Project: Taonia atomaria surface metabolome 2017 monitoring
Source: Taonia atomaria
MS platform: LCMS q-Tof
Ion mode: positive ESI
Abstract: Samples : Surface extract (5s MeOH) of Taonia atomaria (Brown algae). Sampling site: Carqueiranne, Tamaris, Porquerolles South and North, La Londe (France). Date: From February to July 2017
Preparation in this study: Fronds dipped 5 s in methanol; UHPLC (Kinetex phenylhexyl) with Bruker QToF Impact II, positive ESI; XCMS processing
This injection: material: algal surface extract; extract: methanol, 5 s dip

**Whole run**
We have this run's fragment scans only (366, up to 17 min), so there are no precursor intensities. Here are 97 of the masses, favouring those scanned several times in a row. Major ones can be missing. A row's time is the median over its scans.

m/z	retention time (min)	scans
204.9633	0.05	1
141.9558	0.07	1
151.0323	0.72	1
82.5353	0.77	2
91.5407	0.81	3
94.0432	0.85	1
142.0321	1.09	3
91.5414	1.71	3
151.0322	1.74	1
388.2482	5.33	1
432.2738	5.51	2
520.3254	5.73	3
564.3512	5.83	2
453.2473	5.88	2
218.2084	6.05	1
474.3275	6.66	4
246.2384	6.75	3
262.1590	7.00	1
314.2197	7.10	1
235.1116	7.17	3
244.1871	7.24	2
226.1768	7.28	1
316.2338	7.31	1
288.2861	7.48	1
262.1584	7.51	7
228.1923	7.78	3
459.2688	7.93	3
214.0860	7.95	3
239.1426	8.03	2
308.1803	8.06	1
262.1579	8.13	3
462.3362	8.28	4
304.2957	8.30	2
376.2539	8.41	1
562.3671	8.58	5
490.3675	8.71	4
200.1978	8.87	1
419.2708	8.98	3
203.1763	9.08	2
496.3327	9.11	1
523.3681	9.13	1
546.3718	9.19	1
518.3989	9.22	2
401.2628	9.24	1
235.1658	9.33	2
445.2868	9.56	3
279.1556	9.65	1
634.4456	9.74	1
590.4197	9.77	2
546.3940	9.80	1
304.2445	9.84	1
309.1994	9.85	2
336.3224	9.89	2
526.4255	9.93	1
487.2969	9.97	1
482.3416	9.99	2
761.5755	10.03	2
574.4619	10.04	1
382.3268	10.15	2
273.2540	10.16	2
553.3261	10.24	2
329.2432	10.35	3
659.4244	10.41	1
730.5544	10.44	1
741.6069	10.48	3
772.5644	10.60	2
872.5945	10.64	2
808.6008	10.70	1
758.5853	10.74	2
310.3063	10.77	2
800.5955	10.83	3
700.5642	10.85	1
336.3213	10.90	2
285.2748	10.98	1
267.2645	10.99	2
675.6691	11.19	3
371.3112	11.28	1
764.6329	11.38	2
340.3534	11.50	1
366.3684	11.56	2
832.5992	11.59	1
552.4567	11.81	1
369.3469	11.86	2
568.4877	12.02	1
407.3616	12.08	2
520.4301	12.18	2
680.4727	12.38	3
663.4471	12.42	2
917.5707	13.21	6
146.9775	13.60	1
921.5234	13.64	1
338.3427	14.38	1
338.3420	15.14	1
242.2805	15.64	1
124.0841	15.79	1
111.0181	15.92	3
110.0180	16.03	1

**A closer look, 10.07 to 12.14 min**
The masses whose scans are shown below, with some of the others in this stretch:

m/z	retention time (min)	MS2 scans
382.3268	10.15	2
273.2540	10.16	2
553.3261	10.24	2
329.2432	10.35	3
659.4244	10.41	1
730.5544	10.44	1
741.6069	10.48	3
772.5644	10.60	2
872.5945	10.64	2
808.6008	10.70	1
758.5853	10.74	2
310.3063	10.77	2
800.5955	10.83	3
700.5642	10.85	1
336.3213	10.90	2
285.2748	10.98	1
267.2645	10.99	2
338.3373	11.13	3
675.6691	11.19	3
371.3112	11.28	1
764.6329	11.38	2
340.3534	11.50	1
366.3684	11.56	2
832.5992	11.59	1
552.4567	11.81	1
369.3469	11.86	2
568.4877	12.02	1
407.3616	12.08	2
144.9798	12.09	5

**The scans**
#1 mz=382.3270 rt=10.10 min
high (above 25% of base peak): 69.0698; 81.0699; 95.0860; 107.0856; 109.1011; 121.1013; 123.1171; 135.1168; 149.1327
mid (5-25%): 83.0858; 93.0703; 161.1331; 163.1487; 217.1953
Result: C23H44NO3+; most likely C23H40O3 as [M+NH4]+. No structure assigned. Likely class: Prenol lipids.
Fragment ions: 69.0698 C5H9+ | 81.0699 C6H9+ | 83.0858 C6H11+ | 93.0703 C7H9+ | 95.0860 C7H11+ | 107.0856 C8H11+ | 109.1011 C8H13+ | 121.1013 C9H13+ | 123.1171 C9H15+ | 135.1168 C10H15+ | 149.1327 C11H17+ | 161.1331 C12H17+ | 163.1487 C12H19+

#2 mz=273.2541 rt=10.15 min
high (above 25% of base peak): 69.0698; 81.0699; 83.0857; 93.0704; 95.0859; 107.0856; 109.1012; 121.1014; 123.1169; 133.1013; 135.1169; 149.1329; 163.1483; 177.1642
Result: Ion formula C20H33+; adduct and structure open.
Fragment ions: 69.0698 C5H9+ | 81.0699 C6H9+ | 83.0857 C6H11+ | 93.0704 C7H9+ | 95.0859 C7H11+ | 107.0856 C8H11+ | 109.1012 C8H13+ | 121.1014 C9H13+ | 123.1169 C9H15+ | 133.1013 C10H13+ | 135.1169 C10H15+ | 149.1329 C11H17+ | 163.1483 C12H19+ | 177.1642 C13H21+ (C7H12 lost)

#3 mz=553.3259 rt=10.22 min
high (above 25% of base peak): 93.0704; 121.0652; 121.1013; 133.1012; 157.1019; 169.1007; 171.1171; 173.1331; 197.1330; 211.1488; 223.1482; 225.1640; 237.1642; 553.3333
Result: Low-mass fragments fit 173.1331 C13H17+, 171.1171 C13H15+, 169.1007 C13H13+, 157.1019 C12H13+, 133.1012 C10H13+, 121.1013 C9H13+, 121.0652 C8H9O+, 93.0704 C7H9+.

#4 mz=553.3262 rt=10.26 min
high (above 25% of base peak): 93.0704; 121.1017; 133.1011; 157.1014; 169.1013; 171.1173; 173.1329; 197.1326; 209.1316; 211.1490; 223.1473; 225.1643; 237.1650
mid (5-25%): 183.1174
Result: Low-mass fragments fit 173.1329 C13H17+, 171.1173 C13H15+, 169.1013 C13H13+, 157.1014 C12H13+, 133.1011 C10H13+, 121.1017 C9H13+, 93.0704 C7H9+. Tentative formulas, best first: C37H45O4+, score 0.33.

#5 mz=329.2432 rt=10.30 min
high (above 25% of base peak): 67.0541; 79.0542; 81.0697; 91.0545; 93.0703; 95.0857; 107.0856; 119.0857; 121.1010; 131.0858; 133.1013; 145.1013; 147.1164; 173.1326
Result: Ion formula C22H33O2+; adduct and structure open. Likely class: Fatty Acyls.
Fragment ions: 67.0541 C5H7+ | 79.0542 C6H7+ | 81.0697 C6H9+ | 91.0545 C7H7+ | 93.0703 C7H9+ | 95.0857 C7H11+ | 107.0856 C8H11+ | 119.0857 C9H11+ | 121.1010 C9H13+ | 131.0858 C10H11+ | 133.1013 C10H13+ | 145.1013 C11H13+ | 147.1164 C11H15+ | 173.1326 C13H17+

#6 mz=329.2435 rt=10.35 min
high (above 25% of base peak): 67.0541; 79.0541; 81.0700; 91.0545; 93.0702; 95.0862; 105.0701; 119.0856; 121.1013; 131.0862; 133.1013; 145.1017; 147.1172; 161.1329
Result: Ion formula C22H33O2+; adduct and structure open. Likely class: Fatty Acyls.
Fragment ions: 67.0541 C5H7+ | 79.0541 C6H7+ | 81.0700 C6H9+ | 91.0545 C7H7+ | 93.0702 C7H9+ | 95.0862 C7H11+ | 105.0701 C8H9+ | 119.0856 C9H11+ | 121.1013 C9H13+ | 131.0862 C10H11+ | 133.1013 C10H13+ | 145.1017 C11H13+ | 147.1172 C11H15+ | 161.1329 C12H17+

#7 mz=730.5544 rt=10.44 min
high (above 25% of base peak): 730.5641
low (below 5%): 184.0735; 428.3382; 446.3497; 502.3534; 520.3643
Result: Tentative formulas, best first: C44H76NO7+, score 0.36. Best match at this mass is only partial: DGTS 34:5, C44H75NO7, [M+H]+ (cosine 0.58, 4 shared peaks).

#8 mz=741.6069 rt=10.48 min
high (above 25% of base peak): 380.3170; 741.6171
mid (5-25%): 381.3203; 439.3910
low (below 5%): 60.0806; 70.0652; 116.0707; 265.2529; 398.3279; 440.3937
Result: Low-mass fragments fit 116.0707 C5H10NO2+, 60.0806 C3H10N+.

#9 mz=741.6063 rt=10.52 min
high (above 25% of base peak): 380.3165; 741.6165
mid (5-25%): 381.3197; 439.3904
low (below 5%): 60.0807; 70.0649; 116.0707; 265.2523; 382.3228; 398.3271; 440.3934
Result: Low-mass fragments fit 116.0707 C5H10NO2+, 70.0649 C4H8N+, 60.0807 C3H10N+.

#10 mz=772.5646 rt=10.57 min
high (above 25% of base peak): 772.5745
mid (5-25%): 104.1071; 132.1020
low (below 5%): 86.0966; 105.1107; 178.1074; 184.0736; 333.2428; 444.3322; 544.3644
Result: Ion formula probably C46H78NO8+.
Fragment ions: 86.0966 C5H12N+ | 104.1071 C5H14NO+ | 132.1020 C6H14NO2+ | 178.1074 C7H16NO4+ | 333.2428 C21H33O3+ | 444.3322 C24H46NO6+ | 772.5745 precursor

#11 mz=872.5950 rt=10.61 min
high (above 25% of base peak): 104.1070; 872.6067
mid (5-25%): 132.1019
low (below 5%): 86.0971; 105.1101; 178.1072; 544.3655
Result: Ion formula probably C54H82NO8+.
Fragment ions: 86.0971 C5H12N+ | 104.1070 C5H14NO+ | 132.1019 C6H14NO2+ | 178.1072 C7H16NO4+ | 544.3655 C32H50NO6+ | 872.6067 precursor

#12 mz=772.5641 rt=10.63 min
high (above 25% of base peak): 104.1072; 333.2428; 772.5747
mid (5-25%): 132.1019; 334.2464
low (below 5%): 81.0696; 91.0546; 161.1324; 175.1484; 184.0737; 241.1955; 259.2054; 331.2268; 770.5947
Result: Ion formula probably C46H78NO8+.
Fragment ions: 81.0696 C6H9+ | 91.0546 C7H7+ | 104.1072 C5H14NO+ | 132.1019 C6H14NO2+ | 161.1324 C12H17+ | 175.1484 C13H19+ | 241.1955 C18H25+ | 259.2054 C18H27O+ | 331.2268 C21H31O3+ | 333.2428 C21H33O3+ | 772.5747 precursor

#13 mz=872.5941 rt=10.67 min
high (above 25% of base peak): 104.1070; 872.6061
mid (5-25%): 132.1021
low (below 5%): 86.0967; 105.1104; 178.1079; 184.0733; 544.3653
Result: Ion formula probably C54H82NO8+.
Fragment ions: 86.0967 C5H12N+ | 104.1070 C5H14NO+ | 132.1021 C6H14NO2+ | 178.1079 C7H16NO4+ | 544.3653 C32H50NO6+ | 872.6061 precursor

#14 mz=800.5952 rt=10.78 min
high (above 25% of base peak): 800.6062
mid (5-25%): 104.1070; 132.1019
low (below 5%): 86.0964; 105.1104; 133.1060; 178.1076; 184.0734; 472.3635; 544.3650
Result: Ion formula probably C48H82NO8+.
Fragment ions: 86.0964 C5H12N+ | 104.1070 C5H14NO+ | 132.1019 C6H14NO2+ | 178.1076 C7H16NO4+ | 472.3635 C26H50NO6+ | 800.6062 precursor

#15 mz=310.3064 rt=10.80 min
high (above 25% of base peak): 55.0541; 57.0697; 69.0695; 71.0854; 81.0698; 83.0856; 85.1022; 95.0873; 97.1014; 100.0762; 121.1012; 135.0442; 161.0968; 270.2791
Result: C20H40NO+; most likely C20H39NO as [M+H]+. No structure assigned.
Fragment ions: 55.0541 C4H7+ | 57.0697 C4H9+ | 69.0695 C5H9+ | 71.0854 C5H11+ | 81.0698 C6H9+ | 83.0856 C6H11+ | 97.1014 C7H13+ | 100.0762 C5H10NO+ | 121.1012 C9H13+ | 270.2791 C17H36NO+ (C3H4 lost)

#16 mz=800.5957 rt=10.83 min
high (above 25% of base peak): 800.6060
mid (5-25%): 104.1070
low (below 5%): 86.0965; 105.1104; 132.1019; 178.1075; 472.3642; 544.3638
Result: Ion formula probably C48H82NO8+.
Fragment ions: 86.0965 C5H12N+ | 104.1070 C5H14NO+ | 132.1019 C6H14NO2+ | 178.1075 C7H16NO4+ | 472.3642 C26H50NO6+ | 544.3638 C32H50NO6+ | 800.6060 precursor

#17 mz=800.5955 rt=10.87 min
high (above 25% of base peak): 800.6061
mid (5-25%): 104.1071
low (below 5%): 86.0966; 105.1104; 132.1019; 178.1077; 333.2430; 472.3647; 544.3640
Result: Ion formula probably C48H82NO8+.
Fragment ions: 86.0966 C5H12N+ | 104.1071 C5H14NO+ | 132.1019 C6H14NO2+ | 178.1077 C7H16NO4+ | 472.3647 C26H50NO6+ | 800.6061 precursor

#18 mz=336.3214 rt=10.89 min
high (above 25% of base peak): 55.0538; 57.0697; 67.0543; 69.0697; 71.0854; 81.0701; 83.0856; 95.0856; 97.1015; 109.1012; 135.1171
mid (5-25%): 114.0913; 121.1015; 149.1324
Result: A weak lead: FA 22:2 amide, C22H41NO, [M+H]+.
Fragment ions: 55.0538 C4H7+ | 57.0697 C4H9+ | 67.0543 C5H7+ | 69.0697 C5H9+ | 71.0854 C5H11+ | 81.0701 C6H9+ | 83.0856 C6H11+ | 95.0856 C7H11+ | 97.1015 C7H13+ | 109.1012 C8H13+ | 114.0913 C6H12NO+ | 121.1015 C9H13+ | 135.1171 C10H15+ | 149.1324 C11H17+

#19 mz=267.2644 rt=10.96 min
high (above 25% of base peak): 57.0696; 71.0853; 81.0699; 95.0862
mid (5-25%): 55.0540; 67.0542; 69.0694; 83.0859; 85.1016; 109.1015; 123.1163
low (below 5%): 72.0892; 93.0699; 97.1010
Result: Ion formula C18H35O+; adduct and structure open. Likely class: Fatty Acyls.
Fragment ions: 55.0540 C4H7+ | 57.0696 C4H9+ | 67.0542 C5H7+ | 69.0694 C5H9+ | 71.0853 C5H11+ | 81.0699 C6H9+ | 83.0859 C6H11+ | 85.1016 C6H13+ | 95.0862 C7H11+ | 109.1015 C8H13+ | 123.1163 C9H15+

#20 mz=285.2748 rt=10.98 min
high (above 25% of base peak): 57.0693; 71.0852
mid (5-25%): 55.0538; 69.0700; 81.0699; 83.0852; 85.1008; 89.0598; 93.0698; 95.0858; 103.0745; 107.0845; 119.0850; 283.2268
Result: Likely stearic acid, CCCCCCCCCCCCCCCCCC(=O)O or a close isomer (C18H36O2, [M+H]+). Likely class: Fatty Acyls.
Structure candidates for C18H36O2 [M+H]+, most likely first: stearic acid, CCCCCCCCCCCCCCCCCC(=O)O, p=50% | ethyl hexadecanoate, CCCCCCCCCCCCCCCC(=O)OCC, p=6% | not listed, p=44%
Fragment ions: 55.0538 C4H7+ | 57.0693 C4H9+ | 69.0700 C5H9+ | 71.0852 C5H11+ | 81.0699 C6H9+ | 83.0852 C6H11+ | 85.1008 C6H13+ | 93.0698 C7H9+ | 95.0858 C7H11+ | 103.0745 C5H11O2+ | 107.0845 C8H11+

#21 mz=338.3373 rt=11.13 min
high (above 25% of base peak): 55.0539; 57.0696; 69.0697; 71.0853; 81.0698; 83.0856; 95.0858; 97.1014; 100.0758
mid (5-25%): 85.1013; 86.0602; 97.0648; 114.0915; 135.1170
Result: A weak lead: FA 22:1 amide, C22H43NO, [M+H]+.
Fragment ions: 55.0539 C4H7+ | 57.0696 C4H9+ | 69.0697 C5H9+ | 71.0853 C5H11+ | 81.0698 C6H9+ | 83.0856 C6H11+ | 85.1013 C6H13+ | 86.0602 C4H8NO+ | 95.0858 C7H11+ | 97.0648 C6H9O+ | 97.1014 C7H13+ | 100.0758 C5H10NO+ | 114.0915 C6H12NO+ | 135.1170 C10H15+

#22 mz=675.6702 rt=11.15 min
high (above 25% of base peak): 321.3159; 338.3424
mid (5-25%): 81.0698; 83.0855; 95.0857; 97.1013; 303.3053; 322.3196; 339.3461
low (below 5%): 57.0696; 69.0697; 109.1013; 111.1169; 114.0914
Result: Ion formula C44H87N2O2+; adduct and structure open. Likely class: Fatty Acyls.
Fragment ions: 69.0697 C5H9+ | 81.0698 C6H9+ | 83.0855 C6H11+ | 95.0857 C7H11+ | 97.1013 C7H13+ | 111.1169 C8H15+ | 303.3053 C22H39+ | 321.3159 C22H41O+ | 338.3424 C22H44NO+

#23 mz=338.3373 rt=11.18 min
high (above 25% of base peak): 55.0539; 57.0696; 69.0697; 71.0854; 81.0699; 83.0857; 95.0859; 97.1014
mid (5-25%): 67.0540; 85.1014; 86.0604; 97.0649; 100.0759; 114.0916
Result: A weak lead: FA 22:1 amide, C22H43NO, [M+H]+.
Fragment ions: 55.0539 C4H7+ | 57.0696 C4H9+ | 67.0540 C5H7+ | 69.0697 C5H9+ | 71.0854 C5H11+ | 81.0699 C6H9+ | 83.0857 C6H11+ | 85.1014 C6H13+ | 86.0604 C4H8NO+ | 95.0859 C7H11+ | 97.0649 C6H9O+ | 97.1014 C7H13+ | 100.0759 C5H10NO+ | 114.0916 C6H12NO+

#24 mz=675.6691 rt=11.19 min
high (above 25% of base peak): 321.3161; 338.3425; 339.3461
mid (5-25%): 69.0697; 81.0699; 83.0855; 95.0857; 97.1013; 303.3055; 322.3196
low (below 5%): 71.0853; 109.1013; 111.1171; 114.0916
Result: Ion formula C44H87N2O2+; adduct and structure open. Likely class: Fatty Acyls.
Fragment ions: 69.0697 C5H9+ | 81.0699 C6H9+ | 83.0855 C6H11+ | 95.0857 C7H11+ | 97.1013 C7H13+ | 111.1171 C8H15+ | 303.3055 C22H39+ | 321.3161 C22H41O+ | 338.3425 C22H44NO+

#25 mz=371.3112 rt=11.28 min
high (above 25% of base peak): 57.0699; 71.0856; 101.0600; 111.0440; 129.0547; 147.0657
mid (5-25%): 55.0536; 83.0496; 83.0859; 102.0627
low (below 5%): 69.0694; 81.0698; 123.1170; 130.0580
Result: Likely Di(2-ethylhexyl) adipate, CCCCC(CC)COC(=O)CCCCC(=O)OCC(CC)CCCC (C22H42O4, [M+H]+). Likely class: Fatty Acyls.
Structure candidates for C22H42O4 [M+H]+, most likely first: Di(2-ethylhexyl) adipate, CCCCC(CC)COC(=O)CCCCC(=O)OCC(CC)CCCC, p=88% | not listed, p=12%
Fragment ions: 55.0536 C4H7+ | 57.0699 C4H9+ (piece *CCCC) | 71.0856 C5H11+ | 81.0698 C6H9+ | 83.0496 C5H7O+ | 83.0859 C6H11+ | 101.0600 C5H9O2+ | 111.0440 C6H7O2+ | 123.1170 C9H15+ | 129.0547 C6H9O3+ | 147.0657 C6H11O4+

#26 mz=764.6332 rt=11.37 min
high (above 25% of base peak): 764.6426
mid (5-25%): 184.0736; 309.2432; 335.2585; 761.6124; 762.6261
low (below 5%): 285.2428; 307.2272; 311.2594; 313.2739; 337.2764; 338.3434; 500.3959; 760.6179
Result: Unknown.

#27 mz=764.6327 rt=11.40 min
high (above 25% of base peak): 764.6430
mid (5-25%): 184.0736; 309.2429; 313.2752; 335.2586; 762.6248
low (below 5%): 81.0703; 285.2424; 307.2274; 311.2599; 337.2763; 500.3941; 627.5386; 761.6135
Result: Low-mass fragments fit 81.0703 C6H9+.

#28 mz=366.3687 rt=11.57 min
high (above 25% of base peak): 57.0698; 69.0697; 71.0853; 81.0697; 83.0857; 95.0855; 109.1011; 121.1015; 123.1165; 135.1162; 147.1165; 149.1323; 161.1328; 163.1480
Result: Tentative formulas, best first: C24H48NO+, score 0.56. If right, neutral C24H47NO, [M+H]+. If C24H48NO+: assigned product ions: 163.1480 C12H19+, 161.1328 C12H17+, 149.1323 C11H17+, 147.1165 C11H15+, 135.1162 C10H15+, 123.1165 C9H15+, 121.1015 C9H13+, 109.1011 C8H13+, 95.0855 C7H11+, 83.0857 C6H11+, 81.0697 C6H9+, 71.0853 C5H11+, 69.0697 C5H9+, 57.0698 C4H9+.

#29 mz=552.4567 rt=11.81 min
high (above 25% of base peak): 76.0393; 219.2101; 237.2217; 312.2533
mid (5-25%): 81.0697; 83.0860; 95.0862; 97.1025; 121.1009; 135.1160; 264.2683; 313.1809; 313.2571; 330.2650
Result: [M+H]+ of C33H61NO5; a weak lead is CC(C)CCCCCCCC=CCCC(=O)OC(CCCCCCCCCCC(C)C)CC(=O)NCC(=O)O or something close to it. Likely class: Carboxylic acids and derivatives.
Structure candidates for C33H61NO5 [M+H]+, most likely first: CC(C)CCCCCCCC=CCCC(=O)OC(CCCCCCCCCCC(C)C)CC(=O)NCC(=O)O, p=18% | 2-[8-[(Z)-pentadec-9-enoyl]oxyhexadecanoylamino]acetic acid, CCCCCC=CCCCCCCCC(=O)OC(CCCCCCCC)CCCCCCC(=O)NCC(=O)O, p=9% | not listed, p=73%
Fragment ions: 76.0393 C2H6NO2+ | 81.0697 C6H9+ | 83.0860 C6H11+ | 95.0862 C7H11+ | 121.1009 C9H13+ | 135.1160 C10H15+ | 219.2101 C16H27+ | 237.2217 C16H29O+ | 264.2683 C18H34N+ | 312.2533 C18H34NO3+ | 330.2650 C18H36NO4+

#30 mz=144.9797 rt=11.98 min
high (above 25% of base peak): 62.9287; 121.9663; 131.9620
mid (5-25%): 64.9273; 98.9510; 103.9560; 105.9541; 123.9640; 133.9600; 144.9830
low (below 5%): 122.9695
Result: Likely inorganic or metal-containing ion.

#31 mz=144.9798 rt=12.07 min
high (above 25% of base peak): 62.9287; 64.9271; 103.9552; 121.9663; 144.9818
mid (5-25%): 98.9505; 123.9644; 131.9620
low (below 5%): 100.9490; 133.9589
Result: Likely inorganic or metal-containing ion.

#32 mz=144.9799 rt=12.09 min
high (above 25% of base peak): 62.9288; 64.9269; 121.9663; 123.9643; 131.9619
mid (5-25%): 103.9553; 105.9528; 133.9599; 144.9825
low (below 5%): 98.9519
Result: Likely inorganic or metal-containing ion.

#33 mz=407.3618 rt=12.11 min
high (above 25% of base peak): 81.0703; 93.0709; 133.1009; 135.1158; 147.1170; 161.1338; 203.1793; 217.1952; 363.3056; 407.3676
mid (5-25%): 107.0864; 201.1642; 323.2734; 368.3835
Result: Low-mass fragments fit 147.1170 C11H15+, 135.1158 C10H15+, 133.1009 C10H13+, 107.0864 C8H11+, 81.0703 C6H9+. Tentative formulas, best first: C30H47+, score 0.29.

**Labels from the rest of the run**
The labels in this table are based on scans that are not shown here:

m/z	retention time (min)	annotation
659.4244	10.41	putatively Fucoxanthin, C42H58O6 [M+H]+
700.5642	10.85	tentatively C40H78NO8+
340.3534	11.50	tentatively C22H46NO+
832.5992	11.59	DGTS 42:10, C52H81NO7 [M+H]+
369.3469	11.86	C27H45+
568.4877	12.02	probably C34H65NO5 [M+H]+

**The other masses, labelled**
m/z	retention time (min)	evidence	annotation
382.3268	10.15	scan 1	probably C23H40O3 [M+NH4]+
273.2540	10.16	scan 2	C20H33+
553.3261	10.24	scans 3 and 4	unknown
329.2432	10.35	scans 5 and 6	C22H33O2+
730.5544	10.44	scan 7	unknown
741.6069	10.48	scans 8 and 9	unknown
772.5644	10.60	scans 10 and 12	tentatively C46H78NO8+
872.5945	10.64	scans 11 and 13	tentatively C54H82NO8+
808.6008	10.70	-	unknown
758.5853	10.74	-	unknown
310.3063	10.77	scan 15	probably C20H39NO [M+H]+
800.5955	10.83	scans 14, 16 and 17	tentatively C48H82NO8+
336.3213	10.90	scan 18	tentatively FA 22:2 amide, C22H41NO [M+H]+, usually a lab contaminant
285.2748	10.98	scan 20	likely stearic acid or an isomer, C18H36O2 [M+H]+
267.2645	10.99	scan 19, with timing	probably [M+H-H2O]+ of the molecule that gives 285.2748 (likely stearic acid or an isomer)
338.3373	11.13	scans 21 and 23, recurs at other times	tentatively FA 22:1 amide, C22H43NO [M+H]+, usually a lab contaminant (perhaps background, or a peak's tail)
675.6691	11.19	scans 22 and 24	C44H87N2O2+
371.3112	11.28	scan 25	likely Di(2-ethylhexyl) adipate, C22H42O4 [M+H]+, usually a lab contaminant
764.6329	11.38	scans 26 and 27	unknown
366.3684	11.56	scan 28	unknown
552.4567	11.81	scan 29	tentatively CC(C)CCCCCCCC=CCCC(=O)OC(CCCCCCCCCCC(C)C)CC(=O)NCC(=O)O or an isomer, C33H61NO5 [M+H]+
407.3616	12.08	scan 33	unknown
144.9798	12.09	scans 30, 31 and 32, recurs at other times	probably an inorganic or metal-containing ion (perhaps background, or a peak's tail)

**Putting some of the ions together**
- At 10.98 min, 2 masses probably come from one molecule, likely stearic acid or an isomer (C18H36O2): 285.2748 [M+H]+ and 267.2645 [M+H-H2O]+.